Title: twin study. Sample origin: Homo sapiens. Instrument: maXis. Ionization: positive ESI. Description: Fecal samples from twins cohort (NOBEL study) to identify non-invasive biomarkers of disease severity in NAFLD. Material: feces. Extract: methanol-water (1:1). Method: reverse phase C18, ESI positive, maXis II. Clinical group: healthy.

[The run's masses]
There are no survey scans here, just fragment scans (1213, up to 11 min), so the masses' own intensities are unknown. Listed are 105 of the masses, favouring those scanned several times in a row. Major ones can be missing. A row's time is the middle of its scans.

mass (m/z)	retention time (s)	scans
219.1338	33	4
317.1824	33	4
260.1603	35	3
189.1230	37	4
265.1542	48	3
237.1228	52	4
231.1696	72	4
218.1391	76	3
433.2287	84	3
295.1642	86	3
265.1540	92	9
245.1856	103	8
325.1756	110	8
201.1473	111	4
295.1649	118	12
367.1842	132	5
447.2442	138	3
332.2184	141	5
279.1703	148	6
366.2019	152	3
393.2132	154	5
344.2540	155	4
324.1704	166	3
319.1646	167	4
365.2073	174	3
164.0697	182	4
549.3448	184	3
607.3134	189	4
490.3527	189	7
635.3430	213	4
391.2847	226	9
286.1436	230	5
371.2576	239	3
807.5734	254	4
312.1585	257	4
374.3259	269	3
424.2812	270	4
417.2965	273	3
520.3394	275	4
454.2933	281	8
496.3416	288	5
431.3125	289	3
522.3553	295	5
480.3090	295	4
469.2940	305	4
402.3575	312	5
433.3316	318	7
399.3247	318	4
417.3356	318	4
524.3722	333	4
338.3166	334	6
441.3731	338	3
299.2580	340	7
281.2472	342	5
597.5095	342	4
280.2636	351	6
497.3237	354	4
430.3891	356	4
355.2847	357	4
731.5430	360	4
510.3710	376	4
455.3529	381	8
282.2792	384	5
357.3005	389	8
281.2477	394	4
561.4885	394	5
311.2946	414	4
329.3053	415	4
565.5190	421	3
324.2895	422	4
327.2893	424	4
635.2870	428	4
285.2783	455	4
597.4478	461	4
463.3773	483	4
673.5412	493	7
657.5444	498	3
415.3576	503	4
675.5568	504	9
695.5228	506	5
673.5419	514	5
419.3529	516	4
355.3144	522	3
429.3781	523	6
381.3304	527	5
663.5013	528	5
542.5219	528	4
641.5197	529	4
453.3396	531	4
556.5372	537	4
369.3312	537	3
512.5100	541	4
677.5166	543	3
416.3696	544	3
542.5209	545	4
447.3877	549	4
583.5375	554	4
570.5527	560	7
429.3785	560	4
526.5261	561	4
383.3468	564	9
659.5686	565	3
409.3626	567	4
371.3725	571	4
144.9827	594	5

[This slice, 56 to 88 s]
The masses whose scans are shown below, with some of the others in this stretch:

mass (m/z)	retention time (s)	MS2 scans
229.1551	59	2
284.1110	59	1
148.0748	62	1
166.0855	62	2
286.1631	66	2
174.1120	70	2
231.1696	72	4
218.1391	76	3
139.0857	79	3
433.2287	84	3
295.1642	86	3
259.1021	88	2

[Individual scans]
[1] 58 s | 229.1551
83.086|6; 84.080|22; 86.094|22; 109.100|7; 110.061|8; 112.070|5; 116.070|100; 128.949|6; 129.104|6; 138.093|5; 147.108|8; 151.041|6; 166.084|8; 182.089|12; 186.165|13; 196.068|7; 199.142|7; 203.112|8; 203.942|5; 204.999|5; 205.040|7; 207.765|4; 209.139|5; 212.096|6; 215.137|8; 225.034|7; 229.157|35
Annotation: Ion C11H21N2O3+, likely [M+H]+ of C11H20N2O3; structure open. Likely class: Carboxylic acids and derivatives.
Annotated peaks:
  m/z 83.086 C6H11+
  m/z 84.080 C5H10N+
  m/z 116.070 C5H10NO2+

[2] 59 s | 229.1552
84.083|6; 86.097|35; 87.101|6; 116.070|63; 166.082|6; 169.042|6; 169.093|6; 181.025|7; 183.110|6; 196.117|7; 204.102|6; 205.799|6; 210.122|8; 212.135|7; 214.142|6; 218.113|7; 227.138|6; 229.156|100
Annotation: Fragments with one fitting formula: 116.070 C5H10NO2+, 86.097 C5H12N+. Often a marker: 86.097 (leucine or isoleucine immonium); isomers are possible. Tentative formulas, best first: C11H21N2O3+, score 0.23. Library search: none.

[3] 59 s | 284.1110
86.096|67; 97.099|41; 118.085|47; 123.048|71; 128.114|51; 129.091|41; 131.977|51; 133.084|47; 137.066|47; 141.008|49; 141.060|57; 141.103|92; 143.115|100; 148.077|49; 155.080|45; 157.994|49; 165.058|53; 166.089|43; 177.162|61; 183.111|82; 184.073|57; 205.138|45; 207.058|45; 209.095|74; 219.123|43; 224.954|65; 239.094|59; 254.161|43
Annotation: Fragments with one fitting formula: 129.091 C7H13O2+, 118.085 C5H12NO2+, 86.096 C5H12N+. No formula scored well. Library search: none.

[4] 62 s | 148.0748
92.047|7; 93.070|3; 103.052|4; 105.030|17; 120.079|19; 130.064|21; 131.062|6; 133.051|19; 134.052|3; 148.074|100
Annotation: Ion formula C9H10NO+; adduct and structure open. Likely class: Indoles and derivatives.
Annotated peaks:
  m/z 93.070 C7H9+ (loss of C2HNO)
  m/z 120.079 C8H10N+ (loss of CO)
  m/z 130.064 C9H8N+ (loss of H2O)
  m/z 133.051 C8H7NO+•
  m/z 148.074 C9H10NO+ precursor

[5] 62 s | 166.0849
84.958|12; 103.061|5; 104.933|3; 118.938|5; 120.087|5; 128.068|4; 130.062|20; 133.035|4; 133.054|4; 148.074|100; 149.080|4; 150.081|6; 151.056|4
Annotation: Ion formula probably C9H12NO2+. A better scan would help confirm this.

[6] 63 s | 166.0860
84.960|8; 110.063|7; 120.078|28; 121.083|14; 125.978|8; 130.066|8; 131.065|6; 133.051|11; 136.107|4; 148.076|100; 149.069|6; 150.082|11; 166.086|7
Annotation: Ion C9H12NO2+, likely [M+H]+ of C9H11NO2; structure open. A better scan would help confirm this.
Annotated peaks:
  m/z 133.051 C8H7NO+•
  m/z 148.076 C9H10NO+ (loss of H2O)
  m/z 166.086 C9H12NO2+ precursor
Possible structures for C9H11NO2 [M+H]+ (probability):
  2-(Dimethylamino)benzoic acid, CN(C)c1ccccc1C(=O)O 0.11
  none of these 0.89

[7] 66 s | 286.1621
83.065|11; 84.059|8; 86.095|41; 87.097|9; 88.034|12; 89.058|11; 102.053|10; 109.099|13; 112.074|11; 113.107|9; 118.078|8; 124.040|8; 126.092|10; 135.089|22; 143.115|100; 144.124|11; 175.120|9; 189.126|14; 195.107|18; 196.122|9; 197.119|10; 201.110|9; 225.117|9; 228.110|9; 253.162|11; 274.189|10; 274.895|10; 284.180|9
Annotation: Fragments with one fitting formula: 113.107 C6H13N2+. No formula scored well. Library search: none.

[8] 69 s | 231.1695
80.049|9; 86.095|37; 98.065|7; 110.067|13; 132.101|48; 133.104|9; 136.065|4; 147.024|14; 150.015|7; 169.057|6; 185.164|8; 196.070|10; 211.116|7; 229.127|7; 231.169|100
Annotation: Ion C11H23N2O3+, likely [M+H]+ of C11H22N2O3; structure open.

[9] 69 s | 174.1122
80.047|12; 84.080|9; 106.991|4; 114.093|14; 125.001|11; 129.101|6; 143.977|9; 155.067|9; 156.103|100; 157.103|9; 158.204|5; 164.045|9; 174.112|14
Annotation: Ion formula C8H16NO3+; adduct and structure open.

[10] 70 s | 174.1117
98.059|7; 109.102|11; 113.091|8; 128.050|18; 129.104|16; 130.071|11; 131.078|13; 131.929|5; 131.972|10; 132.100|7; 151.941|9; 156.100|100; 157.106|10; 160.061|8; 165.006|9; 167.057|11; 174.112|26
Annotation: Ion formula probably C8H16NO3+.

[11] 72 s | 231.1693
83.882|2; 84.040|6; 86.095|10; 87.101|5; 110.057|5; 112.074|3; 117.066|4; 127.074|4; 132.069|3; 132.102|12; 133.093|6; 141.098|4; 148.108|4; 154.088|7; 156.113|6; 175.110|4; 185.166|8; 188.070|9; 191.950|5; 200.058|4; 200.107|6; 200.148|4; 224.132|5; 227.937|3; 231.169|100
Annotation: Ion formula probably C11H23N2O3+. A better scan would help confirm this.

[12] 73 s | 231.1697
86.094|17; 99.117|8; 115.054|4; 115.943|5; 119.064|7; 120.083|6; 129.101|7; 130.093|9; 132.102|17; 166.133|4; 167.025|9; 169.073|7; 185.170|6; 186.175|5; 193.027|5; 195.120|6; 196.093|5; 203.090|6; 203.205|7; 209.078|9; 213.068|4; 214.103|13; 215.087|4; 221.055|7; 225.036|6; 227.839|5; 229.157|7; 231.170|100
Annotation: Ion formula C11H23N2O3+; adduct and structure open. A better scan would help confirm this.

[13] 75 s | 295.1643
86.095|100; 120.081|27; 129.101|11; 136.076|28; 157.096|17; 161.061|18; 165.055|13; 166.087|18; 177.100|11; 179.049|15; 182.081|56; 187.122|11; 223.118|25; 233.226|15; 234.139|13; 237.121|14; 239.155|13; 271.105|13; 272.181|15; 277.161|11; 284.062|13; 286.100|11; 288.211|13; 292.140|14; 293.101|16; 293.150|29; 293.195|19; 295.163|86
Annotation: Tentatively H-Leu-Tyr-OH, CC(C)CC(N)C(=O)NC(Cc1ccc(O)cc1)C(=O)O or a related isomer (C15H22N2O4, [M+H]+).

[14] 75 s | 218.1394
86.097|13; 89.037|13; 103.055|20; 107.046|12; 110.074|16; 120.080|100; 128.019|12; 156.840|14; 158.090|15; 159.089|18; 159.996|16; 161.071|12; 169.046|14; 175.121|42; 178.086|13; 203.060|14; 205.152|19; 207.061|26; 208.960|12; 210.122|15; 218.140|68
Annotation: Precursor loses C5H8O4 to 86.097. No formula scored well. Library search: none.

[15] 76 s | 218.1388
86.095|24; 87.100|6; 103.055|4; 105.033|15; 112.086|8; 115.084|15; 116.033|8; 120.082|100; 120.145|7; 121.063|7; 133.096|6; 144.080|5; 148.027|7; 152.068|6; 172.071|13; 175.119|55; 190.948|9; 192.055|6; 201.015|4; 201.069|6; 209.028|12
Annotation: Ion formula C10H20NO4+; adduct and structure open. A better scan would help confirm this.

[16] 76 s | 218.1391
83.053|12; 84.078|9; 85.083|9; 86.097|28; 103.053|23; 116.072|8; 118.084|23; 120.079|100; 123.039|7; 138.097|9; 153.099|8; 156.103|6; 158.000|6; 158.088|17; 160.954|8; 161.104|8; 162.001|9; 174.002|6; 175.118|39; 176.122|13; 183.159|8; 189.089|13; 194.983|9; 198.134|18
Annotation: Ion formula probably C10H20NO4+. A better scan would help confirm this.

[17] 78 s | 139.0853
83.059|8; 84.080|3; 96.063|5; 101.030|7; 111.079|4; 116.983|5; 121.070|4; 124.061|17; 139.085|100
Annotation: Ion C7H11N2O+, likely [M+H]+ of C7H10N2O; structure open.

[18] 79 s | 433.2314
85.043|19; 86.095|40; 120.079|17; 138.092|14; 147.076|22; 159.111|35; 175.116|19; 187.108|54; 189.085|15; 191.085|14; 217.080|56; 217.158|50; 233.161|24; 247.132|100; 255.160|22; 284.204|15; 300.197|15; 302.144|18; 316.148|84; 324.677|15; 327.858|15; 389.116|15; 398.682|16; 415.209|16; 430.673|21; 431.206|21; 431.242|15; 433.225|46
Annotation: Fragments with one fitting formula: 147.076 C5H11N2O3+, 120.079 C8H10N+. Often a marker: 120.079 (phenylalanine immonium); isomers are possible. No formula scored well. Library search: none.

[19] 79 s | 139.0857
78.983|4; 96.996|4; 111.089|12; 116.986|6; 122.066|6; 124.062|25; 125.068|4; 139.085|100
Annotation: Ion formula C7H11N2O+; adduct and structure open. A better scan would help confirm this.

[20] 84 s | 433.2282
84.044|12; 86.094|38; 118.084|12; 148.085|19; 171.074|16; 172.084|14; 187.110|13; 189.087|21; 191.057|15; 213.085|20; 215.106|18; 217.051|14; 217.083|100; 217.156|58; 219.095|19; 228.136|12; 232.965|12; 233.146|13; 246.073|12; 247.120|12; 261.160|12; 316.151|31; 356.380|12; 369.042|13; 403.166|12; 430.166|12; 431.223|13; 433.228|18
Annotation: Fragments with one fitting formula: 148.085 C8H10N3+, 84.044 C4H6NO+. No formula scored well. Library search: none.

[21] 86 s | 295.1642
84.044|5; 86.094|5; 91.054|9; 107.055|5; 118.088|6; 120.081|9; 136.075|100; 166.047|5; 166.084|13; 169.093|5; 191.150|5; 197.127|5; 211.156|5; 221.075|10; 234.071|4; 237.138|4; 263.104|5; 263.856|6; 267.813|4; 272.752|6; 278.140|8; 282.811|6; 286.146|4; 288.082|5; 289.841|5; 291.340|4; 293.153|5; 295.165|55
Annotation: Tentatively H-Tyr-Leu-OH, CC(C)CC(NC(=O)C(N)Cc1ccc(O)cc1)C(=O)O or a related isomer (C15H22N2O4, [M+H]+). Likely class: Carboxylic acids and derivatives.
Annotated peaks:
  m/z 84.044 C4H6NO+
  m/z 91.054 C7H7+
  m/z 136.075 C8H10NO+
  m/z 197.127 C10H17N2O2+ (loss of C5H6O2)
  m/z 295.165 C15H23N2O4+ precursor
Possible structures for C15H22N2O4 [M+H]+ (probability):
  H-Tyr-Leu-OH, CC(C)CC(NC(=O)C(N)Cc1ccc(O)cc1)C(=O)O 0.10
  CCCCC(NC(=O)C(N)Cc1ccc(O)cc1)C(=O)O 0.05
  none of these 0.85

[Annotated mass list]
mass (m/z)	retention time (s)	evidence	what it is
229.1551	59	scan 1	probably C11H20N2O3 [M+H]+
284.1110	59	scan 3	unknown
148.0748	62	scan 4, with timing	probably [M+H-H2O]+ of the molecule that gives 166.0855 (C9H11NO2)
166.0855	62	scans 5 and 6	probably C9H11NO2 [M+H]+
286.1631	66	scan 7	unknown
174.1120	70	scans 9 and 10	probably C8H16NO3+
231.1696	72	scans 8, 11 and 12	probably C11H22N2O3 [M+H]+
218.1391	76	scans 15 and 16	probably C10H20NO4+
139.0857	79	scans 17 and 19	probably C7H10N2O [M+H]+
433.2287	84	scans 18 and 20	unknown
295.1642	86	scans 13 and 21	tentatively H-Leu-Tyr-OH or an isomer, C15H22N2O4 [M+H]+
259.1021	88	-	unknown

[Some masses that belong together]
- At 62 s, 2 masses probably come from one molecule, C9H11NO2: 166.0855 [M+H]+ and 148.0748 [M+H-H2O]+.